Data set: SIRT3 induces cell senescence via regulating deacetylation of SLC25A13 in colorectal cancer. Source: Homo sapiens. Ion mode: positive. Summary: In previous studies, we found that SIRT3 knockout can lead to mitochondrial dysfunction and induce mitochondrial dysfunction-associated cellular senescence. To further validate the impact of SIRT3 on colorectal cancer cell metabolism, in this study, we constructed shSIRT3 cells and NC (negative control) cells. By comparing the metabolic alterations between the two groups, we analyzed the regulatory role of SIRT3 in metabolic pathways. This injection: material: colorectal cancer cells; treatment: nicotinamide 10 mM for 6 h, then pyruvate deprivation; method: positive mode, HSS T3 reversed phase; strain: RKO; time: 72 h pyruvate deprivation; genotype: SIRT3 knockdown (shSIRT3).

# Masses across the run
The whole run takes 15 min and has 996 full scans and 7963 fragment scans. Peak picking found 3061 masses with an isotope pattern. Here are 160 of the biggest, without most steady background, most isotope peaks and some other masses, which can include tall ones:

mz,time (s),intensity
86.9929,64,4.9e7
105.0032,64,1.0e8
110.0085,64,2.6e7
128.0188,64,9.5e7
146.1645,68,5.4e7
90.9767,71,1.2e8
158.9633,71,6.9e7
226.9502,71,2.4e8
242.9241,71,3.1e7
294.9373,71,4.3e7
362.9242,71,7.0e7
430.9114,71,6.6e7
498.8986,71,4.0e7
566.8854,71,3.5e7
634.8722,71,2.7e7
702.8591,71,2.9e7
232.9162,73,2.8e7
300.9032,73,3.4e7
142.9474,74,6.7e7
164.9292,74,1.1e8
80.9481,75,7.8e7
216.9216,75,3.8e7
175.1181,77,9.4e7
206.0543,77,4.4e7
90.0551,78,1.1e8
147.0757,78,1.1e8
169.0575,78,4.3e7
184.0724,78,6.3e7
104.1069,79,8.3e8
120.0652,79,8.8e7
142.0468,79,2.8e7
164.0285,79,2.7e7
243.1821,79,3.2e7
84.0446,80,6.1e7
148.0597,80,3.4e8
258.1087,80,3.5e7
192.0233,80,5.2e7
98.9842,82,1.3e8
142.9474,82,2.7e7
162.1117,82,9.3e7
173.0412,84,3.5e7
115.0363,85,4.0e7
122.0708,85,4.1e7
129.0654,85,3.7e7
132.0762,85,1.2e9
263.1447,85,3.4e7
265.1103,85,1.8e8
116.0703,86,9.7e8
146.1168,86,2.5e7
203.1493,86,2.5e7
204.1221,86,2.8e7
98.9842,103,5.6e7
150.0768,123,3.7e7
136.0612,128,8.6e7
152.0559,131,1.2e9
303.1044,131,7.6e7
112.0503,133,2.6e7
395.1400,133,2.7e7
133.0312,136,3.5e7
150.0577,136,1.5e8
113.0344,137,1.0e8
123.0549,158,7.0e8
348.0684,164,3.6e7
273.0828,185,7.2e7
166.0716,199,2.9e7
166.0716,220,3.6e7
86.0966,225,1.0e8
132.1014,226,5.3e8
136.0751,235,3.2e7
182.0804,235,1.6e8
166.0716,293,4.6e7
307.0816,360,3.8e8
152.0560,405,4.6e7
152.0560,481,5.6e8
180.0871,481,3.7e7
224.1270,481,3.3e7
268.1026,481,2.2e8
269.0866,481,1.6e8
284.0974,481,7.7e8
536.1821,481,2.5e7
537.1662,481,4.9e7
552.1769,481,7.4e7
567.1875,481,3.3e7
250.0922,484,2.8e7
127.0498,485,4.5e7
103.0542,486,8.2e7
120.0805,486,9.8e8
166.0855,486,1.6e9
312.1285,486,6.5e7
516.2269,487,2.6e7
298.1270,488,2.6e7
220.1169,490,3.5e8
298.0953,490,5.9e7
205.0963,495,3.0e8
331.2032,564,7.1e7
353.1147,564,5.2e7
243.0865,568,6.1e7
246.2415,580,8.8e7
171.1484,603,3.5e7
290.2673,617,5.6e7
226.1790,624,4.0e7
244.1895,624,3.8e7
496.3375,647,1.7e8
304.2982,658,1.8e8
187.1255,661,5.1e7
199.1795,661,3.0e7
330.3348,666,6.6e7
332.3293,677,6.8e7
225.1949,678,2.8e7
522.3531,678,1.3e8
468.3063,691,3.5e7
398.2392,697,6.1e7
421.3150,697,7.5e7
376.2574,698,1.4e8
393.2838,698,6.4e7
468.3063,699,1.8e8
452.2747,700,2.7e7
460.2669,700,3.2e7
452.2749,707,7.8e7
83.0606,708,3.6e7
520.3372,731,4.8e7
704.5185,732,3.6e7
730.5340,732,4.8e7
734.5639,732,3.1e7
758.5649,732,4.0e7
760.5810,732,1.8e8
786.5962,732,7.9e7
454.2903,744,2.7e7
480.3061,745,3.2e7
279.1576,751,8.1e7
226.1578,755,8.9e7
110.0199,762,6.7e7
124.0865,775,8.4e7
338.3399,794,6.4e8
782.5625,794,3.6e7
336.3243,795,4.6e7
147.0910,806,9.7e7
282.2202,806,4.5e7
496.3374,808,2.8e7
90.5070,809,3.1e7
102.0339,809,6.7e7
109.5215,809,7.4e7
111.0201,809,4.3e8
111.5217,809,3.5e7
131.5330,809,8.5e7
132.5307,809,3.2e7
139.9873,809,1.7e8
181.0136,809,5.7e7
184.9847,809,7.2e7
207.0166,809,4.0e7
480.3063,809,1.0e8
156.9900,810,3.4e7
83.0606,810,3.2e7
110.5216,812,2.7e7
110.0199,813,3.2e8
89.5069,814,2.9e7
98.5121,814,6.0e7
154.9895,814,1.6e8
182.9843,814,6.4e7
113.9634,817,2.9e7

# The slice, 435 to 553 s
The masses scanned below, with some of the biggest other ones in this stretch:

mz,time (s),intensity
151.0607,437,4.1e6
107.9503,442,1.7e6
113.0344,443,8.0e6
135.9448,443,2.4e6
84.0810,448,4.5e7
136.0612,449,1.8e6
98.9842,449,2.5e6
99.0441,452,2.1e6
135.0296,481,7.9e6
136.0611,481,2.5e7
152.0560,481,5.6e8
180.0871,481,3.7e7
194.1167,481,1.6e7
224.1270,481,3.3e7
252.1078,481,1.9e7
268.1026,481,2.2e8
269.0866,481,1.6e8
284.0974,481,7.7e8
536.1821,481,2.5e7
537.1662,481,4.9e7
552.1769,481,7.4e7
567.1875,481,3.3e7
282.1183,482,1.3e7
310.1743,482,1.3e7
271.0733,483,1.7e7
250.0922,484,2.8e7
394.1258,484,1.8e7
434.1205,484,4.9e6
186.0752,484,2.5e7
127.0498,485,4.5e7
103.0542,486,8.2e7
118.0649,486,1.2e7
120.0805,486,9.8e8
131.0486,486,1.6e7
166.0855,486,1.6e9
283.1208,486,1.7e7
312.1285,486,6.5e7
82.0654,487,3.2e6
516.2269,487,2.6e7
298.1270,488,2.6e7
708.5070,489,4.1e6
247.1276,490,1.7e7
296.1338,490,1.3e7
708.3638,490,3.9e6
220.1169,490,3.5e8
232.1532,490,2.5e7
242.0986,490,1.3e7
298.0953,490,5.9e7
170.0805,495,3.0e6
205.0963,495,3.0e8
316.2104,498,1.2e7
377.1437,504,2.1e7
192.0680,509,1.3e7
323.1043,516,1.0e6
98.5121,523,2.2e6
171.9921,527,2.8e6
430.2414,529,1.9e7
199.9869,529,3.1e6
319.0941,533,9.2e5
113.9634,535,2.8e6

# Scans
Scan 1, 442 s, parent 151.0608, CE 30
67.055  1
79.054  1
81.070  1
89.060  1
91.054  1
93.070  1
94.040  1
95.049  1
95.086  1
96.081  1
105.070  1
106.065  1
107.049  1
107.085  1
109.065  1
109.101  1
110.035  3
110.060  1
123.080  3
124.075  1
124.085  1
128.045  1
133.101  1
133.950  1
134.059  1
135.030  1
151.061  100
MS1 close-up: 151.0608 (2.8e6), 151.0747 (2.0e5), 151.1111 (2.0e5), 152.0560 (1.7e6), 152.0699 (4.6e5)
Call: Best ion formula, uncertain: C6H7N4O+.

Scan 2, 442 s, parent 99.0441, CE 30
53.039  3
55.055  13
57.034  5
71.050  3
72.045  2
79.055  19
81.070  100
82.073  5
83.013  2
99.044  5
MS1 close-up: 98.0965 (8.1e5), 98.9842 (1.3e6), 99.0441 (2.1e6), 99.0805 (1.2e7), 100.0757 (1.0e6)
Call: Ion C5H7O2+, likely [M+H]+ of C5H6O2; structure open. Much of the strong signal is not assigned to this ion. The spectrum may be mixed.

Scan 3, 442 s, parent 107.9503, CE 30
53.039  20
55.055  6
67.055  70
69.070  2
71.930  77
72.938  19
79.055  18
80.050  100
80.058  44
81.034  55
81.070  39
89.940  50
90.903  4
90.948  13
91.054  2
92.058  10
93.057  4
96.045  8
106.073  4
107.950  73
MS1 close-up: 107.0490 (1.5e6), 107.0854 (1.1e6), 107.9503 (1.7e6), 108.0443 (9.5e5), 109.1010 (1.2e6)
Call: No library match. Formula: undetermined. Precursor loses H2O to 89.940, 2 H2O to 71.930.

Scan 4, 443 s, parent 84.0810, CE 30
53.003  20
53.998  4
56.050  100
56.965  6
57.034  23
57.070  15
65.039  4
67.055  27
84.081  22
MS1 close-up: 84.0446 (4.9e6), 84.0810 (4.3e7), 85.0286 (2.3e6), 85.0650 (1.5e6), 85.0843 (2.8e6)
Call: Ion C5H10N+, likely [M+H]+ of C5H9N; structure open. (p = 0.72).
Peaks:
- m/z 84.081 C5H10N+ (precursor)
- m/z 67.055 C5H7+ (NH3 lost)
- m/z 57.070 C4H9+ (HCN lost)
- m/z 56.050 C3H6N+ (C2H4 lost)
Possible structures for C5H9N [M+H]+ (probability):
- Pentanenitrile, CCCCC#N 0.31
- 2-methyl-3-methylideneazetidine, C=C1CNC1C 0.04
- other 0.65

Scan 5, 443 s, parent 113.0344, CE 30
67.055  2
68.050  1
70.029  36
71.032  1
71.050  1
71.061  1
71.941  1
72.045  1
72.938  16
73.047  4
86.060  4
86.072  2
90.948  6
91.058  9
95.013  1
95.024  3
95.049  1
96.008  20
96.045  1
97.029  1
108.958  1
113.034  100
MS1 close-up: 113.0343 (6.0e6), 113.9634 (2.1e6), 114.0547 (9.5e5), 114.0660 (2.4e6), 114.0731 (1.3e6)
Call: [M+H]+ of C4H4N2O2; best candidate, uncertain: Uracil, O=c1cc[nH]c(=O)[nH]1. (p = 0.54). Class: Diazines.
Peaks:
- m/z 113.034 C4H5N2O2+ (precursor)
- m/z 96.008 C4H2NO2+ (NH3 lost)
- m/z 95.024 C4H3N2O+ (H2O lost)
- m/z 70.029 C3H4NO+ (HNCO lost)
Possible structures for C4H4N2O2 [M+H]+ (probability):
- Uracil, O=c1cc[nH]c(=O)[nH]1 0.54
- other 0.46

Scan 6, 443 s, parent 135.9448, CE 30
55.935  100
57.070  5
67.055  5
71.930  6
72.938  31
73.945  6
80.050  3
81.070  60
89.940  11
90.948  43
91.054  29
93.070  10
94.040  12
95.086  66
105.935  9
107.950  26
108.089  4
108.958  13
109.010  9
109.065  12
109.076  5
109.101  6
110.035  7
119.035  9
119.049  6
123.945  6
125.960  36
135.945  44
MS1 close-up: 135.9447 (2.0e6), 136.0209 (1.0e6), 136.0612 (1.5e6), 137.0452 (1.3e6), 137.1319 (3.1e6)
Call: Reads as inorganic or metal-containing ion. (p = 0.80) The spectrum may be mixed.

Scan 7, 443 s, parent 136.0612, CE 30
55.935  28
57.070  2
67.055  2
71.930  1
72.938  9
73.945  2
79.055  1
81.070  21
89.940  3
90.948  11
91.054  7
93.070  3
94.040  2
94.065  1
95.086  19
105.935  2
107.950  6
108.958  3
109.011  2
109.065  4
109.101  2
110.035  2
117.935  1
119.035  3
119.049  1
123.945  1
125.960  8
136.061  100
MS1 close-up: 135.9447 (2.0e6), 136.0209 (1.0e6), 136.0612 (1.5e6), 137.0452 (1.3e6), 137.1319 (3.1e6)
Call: Best ion formula, uncertain: C5H6N5+. The spectrum may be mixed.

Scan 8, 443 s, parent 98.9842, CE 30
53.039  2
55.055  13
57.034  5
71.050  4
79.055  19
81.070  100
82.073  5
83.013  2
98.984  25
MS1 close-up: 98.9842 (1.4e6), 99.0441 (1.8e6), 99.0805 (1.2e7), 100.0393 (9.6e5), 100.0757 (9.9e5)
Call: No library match. Formula: undetermined. The spectrum may be mixed.

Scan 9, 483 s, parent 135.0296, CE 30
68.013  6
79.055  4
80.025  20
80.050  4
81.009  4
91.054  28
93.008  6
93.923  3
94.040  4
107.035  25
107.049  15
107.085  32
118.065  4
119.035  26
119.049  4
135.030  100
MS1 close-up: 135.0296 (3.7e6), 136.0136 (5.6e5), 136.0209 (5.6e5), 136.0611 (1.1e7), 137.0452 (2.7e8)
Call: Ion formula C5H3N4O+; adduct and structure open. Another ion of the same compound would help confirm this.

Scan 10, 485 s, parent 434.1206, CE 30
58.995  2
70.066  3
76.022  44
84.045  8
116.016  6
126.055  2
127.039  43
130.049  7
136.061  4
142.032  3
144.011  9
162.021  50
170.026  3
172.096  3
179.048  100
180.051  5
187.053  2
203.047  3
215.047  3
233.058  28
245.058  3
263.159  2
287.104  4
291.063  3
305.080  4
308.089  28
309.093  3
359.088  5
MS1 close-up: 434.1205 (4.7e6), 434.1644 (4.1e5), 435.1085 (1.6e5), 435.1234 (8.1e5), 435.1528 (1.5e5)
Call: Ion C16H24N3O9S+, likely [M+H]+ of C16H23N3O9S; structure open. (p = 0.86).
Peaks:
- m/z 308.089 C15H16O7+•
- m/z 179.048 C5H11N2O3S+
- m/z 162.021 C5H8NO3S+
- m/z 144.011 C5H6NO2S+
- m/z 136.061 C4H10NO4+
- m/z 130.049 C5H8NO3+
- m/z 127.039 C6H7O3+
- m/z 116.016 C4H6NOS+
- m/z 84.045 C4H6NO+
- m/z 76.022 C2H6NS+

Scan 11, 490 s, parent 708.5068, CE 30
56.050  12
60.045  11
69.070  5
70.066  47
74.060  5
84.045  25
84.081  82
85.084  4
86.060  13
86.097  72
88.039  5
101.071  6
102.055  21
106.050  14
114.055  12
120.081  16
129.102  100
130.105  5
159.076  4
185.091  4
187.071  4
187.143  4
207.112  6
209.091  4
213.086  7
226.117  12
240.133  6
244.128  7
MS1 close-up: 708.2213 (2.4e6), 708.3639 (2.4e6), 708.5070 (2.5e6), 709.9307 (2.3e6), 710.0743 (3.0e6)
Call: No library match. Formula: undetermined. By mass alone: 129.102 C6H13N2O+, 120.081 C8H10N+, 114.055 C5H8NO2+, 106.050 C3H8NO3+, 102.055 C4H8NO2+, 101.071 C4H9N2O+, 86.097 C5H12N+, 86.060 C4H8NO+, 84.081 C5H10N+, 84.045 C4H6NO+, 74.060 C3H8NO+, 70.066 C4H8N+, 69.070 C5H9+. Often a marker: 120.081 (phenylalanine immonium), 86.097 (leucine or isoleucine immonium), 84.081 (lysine or pipecolate immonium); isomers are possible. The spectrum may be mixed.

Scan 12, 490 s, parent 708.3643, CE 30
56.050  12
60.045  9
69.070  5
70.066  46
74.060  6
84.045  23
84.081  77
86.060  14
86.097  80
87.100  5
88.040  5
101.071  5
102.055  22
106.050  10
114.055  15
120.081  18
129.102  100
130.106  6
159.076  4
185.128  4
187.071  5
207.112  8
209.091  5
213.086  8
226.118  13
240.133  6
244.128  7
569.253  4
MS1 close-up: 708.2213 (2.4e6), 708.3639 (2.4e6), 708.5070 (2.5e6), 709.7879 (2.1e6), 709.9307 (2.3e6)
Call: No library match. Formula: undetermined. By mass alone: 129.102 C6H13N2O+, 120.081 C8H10N+, 114.055 C5H8NO2+, 106.050 C3H8NO3+, 102.055 C4H8NO2+, 101.071 C4H9N2O+, 86.097 C5H12N+, 86.060 C4H8NO+, 84.081 C5H10N+, 84.045 C4H6NO+, 74.060 C3H8NO+, 70.066 C4H8N+. Often a marker: 120.081 (phenylalanine immonium), 86.097 (leucine or isoleucine immonium), 84.081 (lysine or pipecolate immonium); isomers are possible. The spectrum may be mixed.

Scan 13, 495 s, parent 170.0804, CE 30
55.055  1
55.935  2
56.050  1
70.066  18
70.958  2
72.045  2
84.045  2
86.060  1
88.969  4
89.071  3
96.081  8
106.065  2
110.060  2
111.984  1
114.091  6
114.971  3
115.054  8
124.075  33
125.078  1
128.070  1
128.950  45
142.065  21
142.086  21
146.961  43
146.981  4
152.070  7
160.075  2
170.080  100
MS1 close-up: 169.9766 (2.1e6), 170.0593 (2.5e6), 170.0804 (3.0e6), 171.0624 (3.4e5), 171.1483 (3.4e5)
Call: Best ion formula, uncertain: C8H12NO3+. The spectrum may be mixed.

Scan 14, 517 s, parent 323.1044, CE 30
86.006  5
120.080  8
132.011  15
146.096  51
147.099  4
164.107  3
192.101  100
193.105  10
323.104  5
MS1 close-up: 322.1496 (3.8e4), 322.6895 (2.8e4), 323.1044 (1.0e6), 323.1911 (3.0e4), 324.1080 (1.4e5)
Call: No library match. Candidate ion formulas, none certain: C15H19N2O4S+, score 0.86. If right, neutral C15H18N2O4S, [M+H]+. Under C15H19N2O4S+: fragment formulas: 192.101 C11H14NO2+, 146.096 C10H12N+, 132.011 C4H6NO2S+, 120.080 C8H10N+, 86.006 C3H4NS+.

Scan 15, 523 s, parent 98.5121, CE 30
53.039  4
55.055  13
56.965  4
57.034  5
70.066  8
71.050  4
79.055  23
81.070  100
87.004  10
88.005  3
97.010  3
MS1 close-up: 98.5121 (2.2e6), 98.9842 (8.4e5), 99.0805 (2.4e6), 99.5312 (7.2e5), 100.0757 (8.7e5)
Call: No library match. Formula: undetermined. The spectrum may be mixed.

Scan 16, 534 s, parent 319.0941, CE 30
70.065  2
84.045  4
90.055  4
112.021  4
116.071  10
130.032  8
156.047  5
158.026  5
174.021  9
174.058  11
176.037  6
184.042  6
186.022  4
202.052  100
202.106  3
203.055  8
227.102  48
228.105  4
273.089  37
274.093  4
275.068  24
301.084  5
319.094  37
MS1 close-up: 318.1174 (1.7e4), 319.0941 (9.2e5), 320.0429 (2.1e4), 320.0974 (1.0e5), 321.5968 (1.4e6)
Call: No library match. Formula: undetermined. Precursor loses CH2O2 to 273.089. By mass alone: 116.071 C5H10NO2+.

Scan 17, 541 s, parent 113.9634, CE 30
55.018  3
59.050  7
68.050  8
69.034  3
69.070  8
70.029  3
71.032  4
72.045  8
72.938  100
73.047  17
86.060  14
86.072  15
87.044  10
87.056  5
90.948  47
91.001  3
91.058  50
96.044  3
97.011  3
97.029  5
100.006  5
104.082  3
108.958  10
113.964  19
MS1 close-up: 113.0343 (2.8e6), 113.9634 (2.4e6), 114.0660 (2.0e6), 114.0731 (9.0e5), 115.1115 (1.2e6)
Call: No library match. Formula: undetermined. The spectrum may be mixed.

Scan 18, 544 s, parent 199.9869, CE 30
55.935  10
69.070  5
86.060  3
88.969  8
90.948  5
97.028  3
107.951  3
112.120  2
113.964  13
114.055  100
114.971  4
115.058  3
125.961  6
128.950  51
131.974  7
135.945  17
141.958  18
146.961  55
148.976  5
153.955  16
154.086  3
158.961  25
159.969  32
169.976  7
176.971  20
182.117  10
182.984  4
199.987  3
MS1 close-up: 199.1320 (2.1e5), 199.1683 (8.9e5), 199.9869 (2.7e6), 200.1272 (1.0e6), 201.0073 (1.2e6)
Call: Reads as inorganic or metal-containing ion. (p = 0.80)

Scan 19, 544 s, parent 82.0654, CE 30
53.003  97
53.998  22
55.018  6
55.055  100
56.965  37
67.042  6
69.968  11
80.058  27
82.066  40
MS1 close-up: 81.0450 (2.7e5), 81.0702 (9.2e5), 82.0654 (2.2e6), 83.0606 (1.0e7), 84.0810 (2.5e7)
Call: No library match. Formula: undetermined. Precursor loses HCN to 55.055.

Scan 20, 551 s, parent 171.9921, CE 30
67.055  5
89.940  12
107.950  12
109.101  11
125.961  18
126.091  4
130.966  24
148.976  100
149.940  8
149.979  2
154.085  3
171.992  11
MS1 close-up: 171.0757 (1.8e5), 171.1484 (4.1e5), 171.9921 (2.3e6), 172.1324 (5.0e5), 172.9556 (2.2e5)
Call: Reads as inorganic or metal-containing ion. (p = 0.80)

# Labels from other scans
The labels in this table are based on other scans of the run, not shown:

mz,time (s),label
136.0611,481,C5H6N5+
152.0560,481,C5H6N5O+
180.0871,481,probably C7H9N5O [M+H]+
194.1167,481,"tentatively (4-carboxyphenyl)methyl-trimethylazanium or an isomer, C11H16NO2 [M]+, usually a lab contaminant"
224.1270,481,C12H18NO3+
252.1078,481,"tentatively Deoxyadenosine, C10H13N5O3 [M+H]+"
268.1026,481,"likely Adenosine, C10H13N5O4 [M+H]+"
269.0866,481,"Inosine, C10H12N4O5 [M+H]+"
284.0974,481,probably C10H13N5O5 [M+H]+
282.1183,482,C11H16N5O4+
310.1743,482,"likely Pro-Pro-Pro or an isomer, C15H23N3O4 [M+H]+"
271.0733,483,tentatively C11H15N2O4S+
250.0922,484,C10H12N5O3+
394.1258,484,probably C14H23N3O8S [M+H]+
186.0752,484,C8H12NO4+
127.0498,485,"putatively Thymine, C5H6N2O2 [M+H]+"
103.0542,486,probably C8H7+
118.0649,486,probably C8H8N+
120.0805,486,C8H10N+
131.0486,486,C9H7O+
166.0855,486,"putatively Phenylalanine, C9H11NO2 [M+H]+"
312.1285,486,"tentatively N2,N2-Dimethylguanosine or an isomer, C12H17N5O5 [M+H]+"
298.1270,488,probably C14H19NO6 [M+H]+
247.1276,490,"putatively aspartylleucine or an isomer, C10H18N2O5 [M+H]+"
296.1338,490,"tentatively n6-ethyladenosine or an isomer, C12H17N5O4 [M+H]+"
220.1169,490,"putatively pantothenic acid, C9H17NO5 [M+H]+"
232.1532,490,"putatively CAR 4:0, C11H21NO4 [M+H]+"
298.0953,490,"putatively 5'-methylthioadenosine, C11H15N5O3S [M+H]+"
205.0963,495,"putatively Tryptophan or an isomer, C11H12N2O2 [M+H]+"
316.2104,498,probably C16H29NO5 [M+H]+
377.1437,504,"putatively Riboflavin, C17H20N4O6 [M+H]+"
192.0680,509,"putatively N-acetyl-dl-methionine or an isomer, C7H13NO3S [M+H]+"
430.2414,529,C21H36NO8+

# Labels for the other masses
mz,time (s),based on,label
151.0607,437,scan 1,tentatively C6H7N4O+
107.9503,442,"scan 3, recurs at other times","unassigned (perhaps background, or a peak's tail)"
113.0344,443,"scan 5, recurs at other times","tentatively Uracil, C4H4N2O2 [M+H]+ (perhaps background, or a peak's tail)"
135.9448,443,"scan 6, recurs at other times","probably an inorganic or metal-containing ion (perhaps background, or a peak's tail)"
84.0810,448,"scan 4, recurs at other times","probably C5H9N [M+H]+ (perhaps background, or a peak's tail)"
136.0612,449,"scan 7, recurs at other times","tentatively C5H6N5+ (the spectrum may be mixed) (perhaps background, or a peak's tail)"
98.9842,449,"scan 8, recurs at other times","unassigned (perhaps background, or a peak's tail)"
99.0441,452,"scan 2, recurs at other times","probably C5H6O2 [M+H]+ (the spectrum may be mixed) (perhaps background, or a peak's tail)"
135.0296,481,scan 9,probably C5H3N4O+
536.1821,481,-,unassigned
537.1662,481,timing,probably [2M+H]+ of the molecule that gives 269.0866 (Inosine)
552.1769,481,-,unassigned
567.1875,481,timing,probably [2M+H]+ of the molecule that gives 284.0974 (C10H13N5O5)
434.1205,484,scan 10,probably C16H23N3O9S [M+H]+
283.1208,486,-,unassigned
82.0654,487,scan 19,unassigned
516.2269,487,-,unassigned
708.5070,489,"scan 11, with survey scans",probably an isotope peak of 706.5081
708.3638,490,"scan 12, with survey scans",probably an isotope peak of 706.3655
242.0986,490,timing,probably [M+Na]+ of the molecule that gives 220.1169 (putatively pantothenic acid)
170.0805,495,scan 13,tentatively C8H12NO3+ (the spectrum may be mixed)
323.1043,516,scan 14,unassigned
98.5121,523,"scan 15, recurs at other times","unassigned (perhaps background, or a peak's tail)"
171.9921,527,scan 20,probably an inorganic or metal-containing ion
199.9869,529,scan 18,probably an inorganic or metal-containing ion
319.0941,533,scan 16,unassigned
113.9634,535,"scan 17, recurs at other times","unassigned (perhaps background, or a peak's tail)"

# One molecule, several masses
- At 481 s, 2 masses probably come from one molecule, Inosine (C10H12N4O5): 269.0866 [M+H]+ and 537.1662 [2M+H]+.
- At 481 s, 2 masses probably come from one molecule, C10H13N5O5: 284.0974 [M+H]+ and 567.1875 [2M+H]+.
- At 490 s, 2 masses probably come from one molecule, putatively pantothenic acid (C9H17NO5): 220.1169 [M+H]+ and 242.0986 [M+Na]+.